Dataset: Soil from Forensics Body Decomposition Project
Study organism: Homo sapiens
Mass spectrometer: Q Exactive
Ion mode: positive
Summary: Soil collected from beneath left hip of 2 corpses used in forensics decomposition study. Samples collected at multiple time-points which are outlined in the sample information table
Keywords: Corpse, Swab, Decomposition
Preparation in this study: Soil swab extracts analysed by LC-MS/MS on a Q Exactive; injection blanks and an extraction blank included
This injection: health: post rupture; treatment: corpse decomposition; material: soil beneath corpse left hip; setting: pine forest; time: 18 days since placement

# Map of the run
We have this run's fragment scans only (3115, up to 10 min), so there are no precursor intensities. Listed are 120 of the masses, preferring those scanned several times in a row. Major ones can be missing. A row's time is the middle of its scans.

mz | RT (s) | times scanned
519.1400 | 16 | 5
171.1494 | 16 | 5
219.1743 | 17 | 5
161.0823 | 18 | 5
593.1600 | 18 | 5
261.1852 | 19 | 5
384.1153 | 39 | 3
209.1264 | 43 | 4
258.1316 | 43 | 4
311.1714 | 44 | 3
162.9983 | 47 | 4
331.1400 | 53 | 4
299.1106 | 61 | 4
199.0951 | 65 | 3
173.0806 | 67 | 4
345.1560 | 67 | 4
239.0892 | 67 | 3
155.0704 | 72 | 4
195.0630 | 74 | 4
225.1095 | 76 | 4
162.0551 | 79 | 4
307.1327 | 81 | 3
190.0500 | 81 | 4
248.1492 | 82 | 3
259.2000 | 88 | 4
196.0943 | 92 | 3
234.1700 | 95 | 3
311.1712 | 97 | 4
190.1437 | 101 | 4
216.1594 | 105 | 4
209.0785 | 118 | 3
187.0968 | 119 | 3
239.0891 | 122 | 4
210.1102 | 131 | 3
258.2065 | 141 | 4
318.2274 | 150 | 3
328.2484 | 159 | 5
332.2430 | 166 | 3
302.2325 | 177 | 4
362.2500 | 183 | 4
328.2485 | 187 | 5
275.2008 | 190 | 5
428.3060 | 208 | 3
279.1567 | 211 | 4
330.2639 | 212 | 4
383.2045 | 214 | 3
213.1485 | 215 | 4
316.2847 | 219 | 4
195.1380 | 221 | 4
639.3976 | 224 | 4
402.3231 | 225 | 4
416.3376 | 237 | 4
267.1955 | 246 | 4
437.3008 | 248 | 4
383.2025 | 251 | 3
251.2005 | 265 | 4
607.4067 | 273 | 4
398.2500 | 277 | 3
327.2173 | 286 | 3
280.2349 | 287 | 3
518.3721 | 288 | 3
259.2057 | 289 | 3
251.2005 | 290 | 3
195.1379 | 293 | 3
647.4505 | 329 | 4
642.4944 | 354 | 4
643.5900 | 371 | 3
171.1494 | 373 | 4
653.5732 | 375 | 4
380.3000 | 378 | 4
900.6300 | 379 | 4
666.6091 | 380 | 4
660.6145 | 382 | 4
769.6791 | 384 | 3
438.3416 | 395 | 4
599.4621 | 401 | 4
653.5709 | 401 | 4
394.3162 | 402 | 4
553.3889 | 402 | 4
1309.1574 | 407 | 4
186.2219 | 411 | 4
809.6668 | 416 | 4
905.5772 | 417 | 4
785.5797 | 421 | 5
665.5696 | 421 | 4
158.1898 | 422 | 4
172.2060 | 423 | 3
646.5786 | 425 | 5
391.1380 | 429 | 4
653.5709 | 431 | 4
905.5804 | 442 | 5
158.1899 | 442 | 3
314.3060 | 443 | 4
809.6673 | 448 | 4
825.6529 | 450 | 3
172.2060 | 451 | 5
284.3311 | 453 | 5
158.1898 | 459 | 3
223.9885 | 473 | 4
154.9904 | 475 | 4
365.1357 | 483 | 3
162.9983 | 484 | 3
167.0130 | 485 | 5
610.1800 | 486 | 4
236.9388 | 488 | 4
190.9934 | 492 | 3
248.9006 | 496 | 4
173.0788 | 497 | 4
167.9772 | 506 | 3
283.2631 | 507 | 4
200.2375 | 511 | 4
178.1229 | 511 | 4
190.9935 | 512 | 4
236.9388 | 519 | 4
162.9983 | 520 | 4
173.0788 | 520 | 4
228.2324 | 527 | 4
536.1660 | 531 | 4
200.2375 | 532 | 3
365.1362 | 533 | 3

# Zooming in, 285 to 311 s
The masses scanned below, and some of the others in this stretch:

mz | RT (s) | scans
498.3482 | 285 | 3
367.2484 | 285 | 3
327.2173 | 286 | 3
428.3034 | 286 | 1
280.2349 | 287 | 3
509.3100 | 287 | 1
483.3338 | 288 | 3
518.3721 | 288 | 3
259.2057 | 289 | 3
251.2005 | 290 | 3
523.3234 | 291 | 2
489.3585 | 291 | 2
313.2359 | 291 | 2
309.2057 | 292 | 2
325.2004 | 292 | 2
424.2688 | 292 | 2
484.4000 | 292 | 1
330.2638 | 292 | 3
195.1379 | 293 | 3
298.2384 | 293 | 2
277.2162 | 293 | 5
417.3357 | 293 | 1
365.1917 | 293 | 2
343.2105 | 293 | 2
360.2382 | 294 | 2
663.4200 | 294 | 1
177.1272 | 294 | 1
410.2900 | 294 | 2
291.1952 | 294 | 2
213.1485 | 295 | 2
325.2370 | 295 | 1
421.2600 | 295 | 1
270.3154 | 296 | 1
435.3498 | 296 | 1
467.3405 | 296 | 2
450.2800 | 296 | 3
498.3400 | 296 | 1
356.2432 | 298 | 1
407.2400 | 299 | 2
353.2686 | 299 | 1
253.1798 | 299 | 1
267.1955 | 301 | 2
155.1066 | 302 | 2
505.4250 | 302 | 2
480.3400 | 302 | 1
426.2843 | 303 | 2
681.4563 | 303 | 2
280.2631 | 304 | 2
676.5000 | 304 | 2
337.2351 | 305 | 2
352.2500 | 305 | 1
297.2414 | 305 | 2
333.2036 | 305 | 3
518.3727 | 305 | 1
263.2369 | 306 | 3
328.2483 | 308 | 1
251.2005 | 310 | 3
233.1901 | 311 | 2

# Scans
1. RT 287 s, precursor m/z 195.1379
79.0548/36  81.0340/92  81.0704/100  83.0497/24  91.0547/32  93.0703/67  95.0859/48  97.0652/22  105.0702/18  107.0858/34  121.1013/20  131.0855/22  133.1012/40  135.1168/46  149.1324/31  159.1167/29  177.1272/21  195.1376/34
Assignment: The ion is C12H19O2+. Confidence 1.00.
Peak assignments:
195.1376 C12H19O2+ (precursor)
177.1272 C12H17O+ (loss of H2O)
159.1167 C12H15+ (loss of 2 H2O)
149.1324 C11H17+ (loss of CH2O2)
131.0855 C10H11+
107.0858 C8H11+ (loss of C4H8O2)
105.0702 C8H9+ (loss of C4H10O2)
97.0652 C6H9O+ (loss of C6H10O)
95.0859 C7H11+
93.0703 C7H9+
91.0547 C7H7+
83.0497 C5H7O+
81.0704 C6H9+
81.0340 C5H5O+
79.0548 C6H7+

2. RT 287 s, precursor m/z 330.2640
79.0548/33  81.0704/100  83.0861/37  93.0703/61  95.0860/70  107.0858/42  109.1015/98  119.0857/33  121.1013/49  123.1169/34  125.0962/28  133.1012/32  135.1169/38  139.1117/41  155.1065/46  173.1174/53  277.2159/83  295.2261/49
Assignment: Ion C18H36NO4+, likely [M+NH4]+ of C18H32O4; structure open. Confidence 0.96.
Peak assignments:
277.2159 C18H29O2+ (loss of 2 H2O + NH3)
173.1174 C9H17O3+
155.1065 C9H15O2+
139.1117 C9H15O+
123.1169 C9H15+
119.0857 C9H11+
109.1015 C8H13+
107.0858 C8H11+
95.0860 C7H11+
93.0703 C7H9+
83.0861 C6H11+
81.0704 C6H9+
79.0548 C6H7+

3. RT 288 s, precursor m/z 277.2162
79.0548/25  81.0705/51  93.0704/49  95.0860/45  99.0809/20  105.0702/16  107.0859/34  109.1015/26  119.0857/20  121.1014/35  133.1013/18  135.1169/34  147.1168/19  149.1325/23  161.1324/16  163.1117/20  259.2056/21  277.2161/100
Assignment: The ion is C18H29O2+. Confidence 1.00.
Peak assignments:
277.2161 C18H29O2+ (precursor)
259.2056 C18H27O+ (loss of H2O)
163.1117 C11H15O+
161.1324 C12H17+
149.1325 C11H17+
147.1168 C11H15+
119.0857 C9H11+
109.1015 C8H13+
107.0859 C8H11+
105.0702 C8H9+
99.0809 C6H11O+
95.0860 C7H11+
93.0704 C7H9+
81.0705 C6H9+
79.0548 C6H7+

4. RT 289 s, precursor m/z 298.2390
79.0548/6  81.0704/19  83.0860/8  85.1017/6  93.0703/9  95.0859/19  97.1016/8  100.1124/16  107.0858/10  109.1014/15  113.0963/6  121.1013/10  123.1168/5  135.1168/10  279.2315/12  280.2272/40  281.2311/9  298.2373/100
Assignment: The ion is C17H32NO3+. Confidence 0.99.
Peak assignments:
298.2373 C17H32NO3+ (precursor)
280.2272 C17H30NO2+ (loss of H2O)
123.1168 C9H15+
113.0963 C7H13O+
109.1014 C8H13+
107.0858 C8H11+
100.1124 C6H14N+
97.1016 C7H13+
95.0859 C7H11+
93.0703 C7H9+
85.1017 C6H13+
83.0860 C6H11+
81.0704 C6H9+
79.0548 C6H7+

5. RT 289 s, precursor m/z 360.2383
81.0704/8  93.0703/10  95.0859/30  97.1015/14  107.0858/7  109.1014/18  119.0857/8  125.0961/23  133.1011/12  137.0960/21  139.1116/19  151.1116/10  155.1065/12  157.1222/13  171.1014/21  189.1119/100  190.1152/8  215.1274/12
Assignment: Ion C18H34NO6+, likely [M+NH4]+ of C18H30O6; structure open. Confidence 0.96.
Peak assignments:
215.1274 C11H19O4+
189.1119 C9H17O4+
171.1014 C9H15O3+
157.1222 C9H17O2+
155.1065 C9H15O2+
151.1116 C10H15O+
139.1116 C9H15O+
137.0960 C9H13O+
119.0857 C9H11+
109.1014 C8H13+
107.0858 C8H11+
97.1015 C7H13+
95.0859 C7H11+
93.0703 C7H9+
81.0704 C6H9+

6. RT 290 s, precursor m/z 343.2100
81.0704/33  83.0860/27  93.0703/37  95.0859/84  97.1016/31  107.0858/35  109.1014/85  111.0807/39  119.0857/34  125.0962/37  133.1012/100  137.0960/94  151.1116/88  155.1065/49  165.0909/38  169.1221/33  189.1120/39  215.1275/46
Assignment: Comes out with scan 5, and together they fit one molecule, C18H30O6, as [M+NH4]+ there and [M+H]+ here. The ion is then C18H31O6+.
Peak assignments:
215.1275 C11H19O4+
189.1120 C9H17O4+
169.1221 C10H17O2+
165.0909 C10H13O2+
155.1065 C9H15O2+
151.1116 C10H15O+
137.0960 C9H13O+
119.0857 C9H11+
111.0807 C7H11O+
109.1014 C8H13+
107.0858 C8H11+
97.1016 C7H13+
95.0859 C7H11+
93.0703 C7H9+
83.0860 C6H11+
81.0704 C6H9+

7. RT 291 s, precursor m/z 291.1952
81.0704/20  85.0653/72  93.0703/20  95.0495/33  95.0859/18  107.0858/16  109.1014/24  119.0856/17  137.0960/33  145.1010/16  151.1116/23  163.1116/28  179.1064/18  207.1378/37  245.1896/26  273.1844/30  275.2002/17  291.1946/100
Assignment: The ion is C18H27O3+. Confidence 0.99.
Peak assignments:
291.1946 C18H27O3+ (precursor)
273.1844 C18H25O2+ (loss of H2O)
245.1896 C17H25O+ (loss of CH2O2)
207.1378 C13H19O2+ (loss of C5H8O)
179.1064 C11H15O2+
163.1116 C11H15O+
151.1116 C10H15O+
145.1010 C11H13+
137.0960 C9H13O+
119.0856 C9H11+
109.1014 C8H13+
107.0858 C8H11+
95.0859 C7H11+
95.0495 C6H7O+
93.0703 C7H9+
85.0653 C5H9O+
81.0704 C6H9+

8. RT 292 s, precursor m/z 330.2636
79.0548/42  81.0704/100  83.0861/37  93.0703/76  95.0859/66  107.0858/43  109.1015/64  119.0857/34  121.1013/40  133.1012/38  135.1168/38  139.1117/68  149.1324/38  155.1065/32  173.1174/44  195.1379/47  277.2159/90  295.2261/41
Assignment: Ion C18H36NO4+, likely [M+NH4]+ of C18H32O4; structure open. Confidence 0.95.
Peak assignments:
295.2261 C18H31O3+ (loss of H2O + NH3)
277.2159 C18H29O2+ (loss of 2 H2O + NH3)
173.1174 C9H17O3+
155.1065 C9H15O2+
149.1324 C11H17+
139.1117 C9H15O+
119.0857 C9H11+
109.1015 C8H13+
107.0858 C8H11+
95.0859 C7H11+
93.0703 C7H9+
83.0861 C6H11+
81.0704 C6H9+
79.0548 C6H7+

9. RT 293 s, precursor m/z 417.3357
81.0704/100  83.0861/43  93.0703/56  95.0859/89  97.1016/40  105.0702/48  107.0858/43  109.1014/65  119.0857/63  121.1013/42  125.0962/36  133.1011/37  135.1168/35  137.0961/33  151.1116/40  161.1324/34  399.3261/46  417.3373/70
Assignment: The ion is C27H45O3+. Confidence 1.00.
Peak assignments:
417.3373 C27H45O3+ (precursor)
399.3261 C27H43O2+ (loss of H2O)
161.1324 C12H17+
151.1116 C10H15O+
137.0961 C9H13O+
119.0857 C9H11+
109.1014 C8H13+
107.0858 C8H11+
105.0702 C8H9+
97.1016 C7H13+
95.0859 C7H11+
93.0703 C7H9+
83.0861 C6H11+
81.0704 C6H9+
Possible structures (probability):
Calcitriol, C=C1C(=CC=C2CCCC3(C)C2CCC3C(C)CCCC(C)(C)O)CC(O)CC1O as [M+H]+ 0.18
3-[(6Z,9Z,12Z)-octadeca-6,9,12-trienoyl]oxynonanoic acid, CCCCCC=CCC=CCC=CCCCCC(=O)OC(CCCCCC)CC(=O)O as [M+H-H2O]+ 0.05
Secalciferol, C=C1CCC(O)CC1=CC=C1CCCC2(C)C1CCC2C(C)CCC(O)C(C)(C)O as [M+H]+ 0.04
CCC=CCC=CCC=CCCCCCC(=O)OC(CCCC)CCCCCC(=O)O as [M+H-H2O]+ 0.03
other 0.70

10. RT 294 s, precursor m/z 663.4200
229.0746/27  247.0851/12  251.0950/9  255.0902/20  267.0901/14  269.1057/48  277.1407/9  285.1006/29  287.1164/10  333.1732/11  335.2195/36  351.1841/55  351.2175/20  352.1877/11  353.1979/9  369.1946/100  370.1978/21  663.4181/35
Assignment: No formula scored well. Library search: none.

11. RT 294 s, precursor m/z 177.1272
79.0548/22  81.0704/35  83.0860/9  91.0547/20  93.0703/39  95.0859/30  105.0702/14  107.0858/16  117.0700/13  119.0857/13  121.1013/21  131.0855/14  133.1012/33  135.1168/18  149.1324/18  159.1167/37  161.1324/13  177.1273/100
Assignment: The ion is C12H17O+. Confidence 1.00.
Peak assignments:
177.1273 C12H17O+ (precursor)
159.1167 C12H15+ (loss of H2O)
149.1324 C11H17+ (loss of CO)
131.0855 C10H11+ (loss of C2H6O)
119.0857 C9H11+ (loss of C3H6O)
117.0700 C9H9+ (loss of C3H8O)
107.0858 C8H11+ (loss of C4H6O)
105.0702 C8H9+ (loss of C4H8O)
95.0859 C7H11+ (loss of C5H6O)
93.0703 C7H9+ (loss of C5H8O)
91.0547 C7H7+ (loss of C5H10O)
83.0860 C6H11+ (loss of C6H6O)
81.0704 C6H9+ (loss of C6H8O)
79.0548 C6H7+ (loss of C6H10O)

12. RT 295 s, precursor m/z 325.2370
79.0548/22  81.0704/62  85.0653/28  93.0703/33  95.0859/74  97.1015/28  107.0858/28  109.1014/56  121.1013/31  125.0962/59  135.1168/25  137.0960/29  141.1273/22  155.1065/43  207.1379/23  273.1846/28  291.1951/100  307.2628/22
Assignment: The ion is C19H33O4+. Confidence 0.99.
Peak assignments:
291.1951 C18H27O3+
273.1846 C18H25O2+
207.1379 C13H19O2+
155.1065 C9H15O2+
141.1273 C9H17O+
137.0960 C9H13O+
109.1014 C8H13+
107.0858 C8H11+
97.1015 C7H13+
95.0859 C7H11+
93.0703 C7H9+
85.0653 C5H9O+
81.0704 C6H9+
79.0548 C6H7+

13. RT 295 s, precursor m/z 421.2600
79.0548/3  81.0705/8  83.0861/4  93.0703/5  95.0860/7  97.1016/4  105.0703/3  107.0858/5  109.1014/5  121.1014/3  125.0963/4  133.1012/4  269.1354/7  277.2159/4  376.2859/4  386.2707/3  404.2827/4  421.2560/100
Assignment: Fragments with one fitting formula: 109.1014 C8H13+, 107.0858 C8H11+, 105.0703 C8H9+, 97.1016 C7H13+, 95.0860 C7H11+, 93.0703 C7H9+, 83.0861 C6H11+, 81.0705 C6H9+, 79.0548 C6H7+. No formula scored well. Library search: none.

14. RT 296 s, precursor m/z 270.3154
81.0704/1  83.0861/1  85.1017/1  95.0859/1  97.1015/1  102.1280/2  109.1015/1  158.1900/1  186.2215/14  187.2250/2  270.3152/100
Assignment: The ion is C18H40N+. Confidence 1.00. Likely class: Organonitrogen compounds.
Peak assignments:
270.3152 C18H40N+ (precursor)
186.2215 C12H28N+ (loss of C6H12)
158.1900 C10H24N+
102.1280 C6H16N+
85.1017 C6H13+

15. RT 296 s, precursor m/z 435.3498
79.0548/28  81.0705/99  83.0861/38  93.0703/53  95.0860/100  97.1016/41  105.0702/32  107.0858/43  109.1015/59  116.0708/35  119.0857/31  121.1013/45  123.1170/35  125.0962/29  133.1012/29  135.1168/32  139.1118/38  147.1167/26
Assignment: Fragments with one fitting formula: 147.1167 C11H15+, 139.1118 C9H15O+, 123.1170 C9H15+, 119.0857 C9H11+, 116.0708 C5H10NO2+, 109.1015 C8H13+, 107.0858 C8H11+, 105.0702 C8H9+, 97.1016 C7H13+, 95.0860 C7H11+, 93.0703 C7H9+, 83.0861 C6H11+, 81.0705 C6H9+, 79.0548 C6H7+. No formula scored well. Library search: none.

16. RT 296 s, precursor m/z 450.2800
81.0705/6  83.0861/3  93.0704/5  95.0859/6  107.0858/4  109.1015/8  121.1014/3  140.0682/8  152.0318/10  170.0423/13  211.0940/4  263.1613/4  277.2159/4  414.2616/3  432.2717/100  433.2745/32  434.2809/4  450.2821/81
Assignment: Fragments with one fitting formula: 109.1015 C8H13+, 95.0859 C7H11+, 81.0705 C6H9+. No formula scored well. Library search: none.

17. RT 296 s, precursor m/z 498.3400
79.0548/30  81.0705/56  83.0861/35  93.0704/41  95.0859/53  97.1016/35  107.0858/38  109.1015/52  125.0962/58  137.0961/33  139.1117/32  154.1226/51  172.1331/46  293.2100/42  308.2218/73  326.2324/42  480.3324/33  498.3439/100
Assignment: The ion is C27H48NO7+. Confidence 0.92.
Peak assignments:
498.3439 C27H48NO7+ (precursor)
480.3324 C27H46NO6+ (loss of H2O)
326.2324 C18H32NO4+
308.2218 C18H30NO3+
172.1331 C9H18NO2+
154.1226 C9H16NO+
139.1117 C9H15O+
137.0961 C9H13O+
109.1015 C8H13+
107.0858 C8H11+
97.1016 C7H13+
95.0859 C7H11+
93.0704 C7H9+
83.0861 C6H11+
81.0705 C6H9+
79.0548 C6H7+

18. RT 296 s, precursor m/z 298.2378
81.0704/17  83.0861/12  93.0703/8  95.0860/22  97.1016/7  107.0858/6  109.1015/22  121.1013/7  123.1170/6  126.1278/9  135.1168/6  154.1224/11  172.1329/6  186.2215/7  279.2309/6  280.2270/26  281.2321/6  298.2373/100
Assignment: The ion is C17H32NO3+. Confidence 0.99.
Peak assignments:
298.2373 C17H32NO3+ (precursor)
280.2270 C17H30NO2+ (loss of H2O)
186.2215 C12H28N+
172.1329 C9H18NO2+
154.1224 C9H16NO+
126.1278 C8H16N+
123.1170 C9H15+
109.1015 C8H13+
107.0858 C8H11+
97.1016 C7H13+
95.0860 C7H11+
93.0703 C7H9+
83.0861 C6H11+
81.0704 C6H9+

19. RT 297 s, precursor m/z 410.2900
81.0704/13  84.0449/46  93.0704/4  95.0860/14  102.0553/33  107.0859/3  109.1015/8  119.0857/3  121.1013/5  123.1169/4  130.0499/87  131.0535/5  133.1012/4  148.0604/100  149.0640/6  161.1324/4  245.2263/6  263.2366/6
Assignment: Ion C23H40NO5+, likely [M+H]+ of C23H39NO5; structure open. Confidence 0.98. Likely class: Carboxylic acids and derivatives.
Peak assignments:
263.2366 C18H31O+
245.2263 C18H29+
148.0604 C5H10NO4+
130.0499 C5H8NO3+
123.1169 C9H15+
109.1015 C8H13+
102.0553 C4H8NO2+
95.0860 C7H11+
84.0449 C4H6NO+
81.0704 C6H9+

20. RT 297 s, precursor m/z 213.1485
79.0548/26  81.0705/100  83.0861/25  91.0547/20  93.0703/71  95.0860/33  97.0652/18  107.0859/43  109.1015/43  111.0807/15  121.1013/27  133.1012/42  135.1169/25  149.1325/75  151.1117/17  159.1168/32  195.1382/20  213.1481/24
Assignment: The ion is C12H21O3+. May be an in-source fragment. Confidence 1.00.
Peak assignments:
213.1481 C12H21O3+ (precursor)
195.1382 C12H19O2+ (loss of H2O)
159.1168 C12H15+ (loss of 3 H2O)
151.1117 C10H15O+ (loss of C2H6O2)
149.1325 C11H17+ (loss of CH2O2 + H2O)
111.0807 C7H11O+
109.1015 C8H13+
107.0859 C8H11+
97.0652 C6H9O+
95.0860 C7H11+
93.0703 C7H9+
91.0547 C7H7+
83.0861 C6H11+
81.0705 C6H9+
79.0548 C6H7+

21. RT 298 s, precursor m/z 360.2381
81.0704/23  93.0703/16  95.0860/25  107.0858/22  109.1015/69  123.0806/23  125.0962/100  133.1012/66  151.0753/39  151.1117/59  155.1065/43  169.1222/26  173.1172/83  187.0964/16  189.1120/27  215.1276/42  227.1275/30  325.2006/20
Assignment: The ion is C18H34NO6+. Confidence 0.96.
Peak assignments:
325.2006 C18H29O5+ (loss of H2O + NH3)
227.1275 C12H19O4+
215.1276 C11H19O4+
189.1120 C9H17O4+
187.0964 C9H15O4+
173.1172 C9H17O3+
169.1222 C10H17O2+
155.1065 C9H15O2+
151.1117 C10H15O+
151.0753 C9H11O2+
123.0806 C8H11O+
109.1015 C8H13+
107.0858 C8H11+
95.0860 C7H11+
93.0703 C7H9+
81.0704 C6H9+

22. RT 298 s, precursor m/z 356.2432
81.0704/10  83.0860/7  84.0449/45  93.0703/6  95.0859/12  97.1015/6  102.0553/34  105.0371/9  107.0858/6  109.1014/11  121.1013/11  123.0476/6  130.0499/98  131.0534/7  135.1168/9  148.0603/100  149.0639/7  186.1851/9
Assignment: Tentatively the lipid FA 14:1 amide of glutamic acid (C19H33NO5, [M+H]+). Confidence 0.66.
Peak assignments:
186.1851 C11H24NO+
148.0603 C5H10NO4+
130.0499 C5H8NO3+
109.1014 C8H13+
107.0858 C8H11+
102.0553 C4H8NO2+
97.1015 C7H13+
95.0859 C7H11+
93.0703 C7H9+
84.0449 C4H6NO+
83.0860 C6H11+
81.0704 C6H9+

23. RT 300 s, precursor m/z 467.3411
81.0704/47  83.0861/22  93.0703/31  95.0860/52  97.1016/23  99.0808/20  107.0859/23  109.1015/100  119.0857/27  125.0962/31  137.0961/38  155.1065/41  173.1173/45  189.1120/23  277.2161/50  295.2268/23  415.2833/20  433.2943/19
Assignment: Fragments with one fitting formula: 173.1173 C9H17O3+, 137.0961 C9H13O+, 119.0857 C9H11+, 109.1015 C8H13+, 107.0859 C8H11+, 99.0808 C6H11O+, 97.1016 C7H13+, 95.0860 C7H11+, 93.0703 C7H9+, 83.0861 C6H11+, 81.0704 C6H9+. No formula scored well. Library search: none.

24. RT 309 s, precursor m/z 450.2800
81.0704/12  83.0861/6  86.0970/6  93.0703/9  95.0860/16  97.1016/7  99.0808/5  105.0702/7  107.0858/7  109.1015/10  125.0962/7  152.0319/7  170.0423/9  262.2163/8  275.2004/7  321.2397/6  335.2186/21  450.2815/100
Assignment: Fragments with one fitting formula: 109.1015 C8H13+, 107.0858 C8H11+, 105.0702 C8H9+, 99.0808 C6H11O+, 97.1016 C7H13+, 95.0860 C7H11+, 93.0703 C7H9+, 86.0970 C5H12N+, 83.0861 C6H11+, 81.0704 C6H9+. Often a marker: 86.0970 (leucine or isoleucine immonium); isomers are possible. No formula scored well. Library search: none.

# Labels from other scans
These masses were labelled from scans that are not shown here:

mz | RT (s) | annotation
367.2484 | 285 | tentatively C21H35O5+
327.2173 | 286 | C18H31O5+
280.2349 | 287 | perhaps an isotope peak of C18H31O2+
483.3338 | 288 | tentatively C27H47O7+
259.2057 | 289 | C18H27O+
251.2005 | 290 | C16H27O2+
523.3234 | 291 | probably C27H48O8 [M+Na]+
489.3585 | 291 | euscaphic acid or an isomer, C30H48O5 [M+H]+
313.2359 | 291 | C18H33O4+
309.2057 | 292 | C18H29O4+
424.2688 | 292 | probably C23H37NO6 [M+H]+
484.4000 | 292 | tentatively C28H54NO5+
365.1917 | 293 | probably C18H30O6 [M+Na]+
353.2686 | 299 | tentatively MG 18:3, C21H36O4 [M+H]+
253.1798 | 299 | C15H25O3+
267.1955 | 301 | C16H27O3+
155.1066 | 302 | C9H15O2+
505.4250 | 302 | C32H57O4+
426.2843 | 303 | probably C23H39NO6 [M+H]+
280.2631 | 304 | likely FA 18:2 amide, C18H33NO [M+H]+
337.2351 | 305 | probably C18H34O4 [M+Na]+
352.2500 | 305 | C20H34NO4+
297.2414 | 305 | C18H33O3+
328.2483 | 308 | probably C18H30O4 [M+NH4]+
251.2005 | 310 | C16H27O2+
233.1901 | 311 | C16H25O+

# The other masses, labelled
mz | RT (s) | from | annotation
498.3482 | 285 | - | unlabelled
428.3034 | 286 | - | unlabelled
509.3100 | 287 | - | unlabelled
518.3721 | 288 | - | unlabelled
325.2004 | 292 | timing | probably [M+H-H2O]+ of the molecule that gives 360.2382 (C18H30O6)
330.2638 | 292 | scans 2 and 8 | probably C18H32O4 [M+NH4]+
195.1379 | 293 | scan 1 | C12H19O2+
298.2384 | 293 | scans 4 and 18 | C17H32NO3+
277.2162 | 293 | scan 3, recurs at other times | C18H29O2+ (perhaps background, or a peak's tail)
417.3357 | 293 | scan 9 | C27H45O3+
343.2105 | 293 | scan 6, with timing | probably [M+H]+ of the molecule that gives 360.2382 (C18H30O6)
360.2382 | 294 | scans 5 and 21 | probably C18H30O6 [M+NH4]+
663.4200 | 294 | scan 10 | unlabelled
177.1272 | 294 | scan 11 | C12H17O+
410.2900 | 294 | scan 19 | probably C23H39NO5 [M+H]+
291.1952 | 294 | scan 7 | C18H27O3+
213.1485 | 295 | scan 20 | C12H21O3+
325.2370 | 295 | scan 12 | C19H33O4+
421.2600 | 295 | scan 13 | unlabelled
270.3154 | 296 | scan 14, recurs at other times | C18H40N+ (perhaps background, or a peak's tail)
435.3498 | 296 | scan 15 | unlabelled
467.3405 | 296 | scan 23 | unlabelled
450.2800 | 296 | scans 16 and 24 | unlabelled
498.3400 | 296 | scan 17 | C27H48NO7+
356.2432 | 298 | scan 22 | tentatively FA 14:1 amide of glutamic acid, C19H33NO5 [M+H]+
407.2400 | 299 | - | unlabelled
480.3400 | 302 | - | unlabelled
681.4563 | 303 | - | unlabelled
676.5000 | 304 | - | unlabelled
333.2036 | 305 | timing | probably [M+Na]+ of the molecule that gives 328.2483 (C18H30O4)
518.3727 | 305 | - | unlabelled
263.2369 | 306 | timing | probably [M+H-NH3]+ of the molecule that gives 280.2631 (likely FA 18:2 amide)

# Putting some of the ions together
- At 294 s, 3 masses probably come from one molecule, C18H30O6: 360.2382 [M+NH4]+, 343.2105 [M+H]+ and 325.2004 [M+H-H2O]+.
- At 304 s, 2 masses probably come from one molecule, likely FA 18:2 amide (C18H33NO): 280.2631 [M+H]+ and 263.2369 [M+H-NH3]+.
- At 308 s, 2 masses probably come from one molecule, C18H30O4: 328.2483 [M+NH4]+ and 333.2036 [M+Na]+.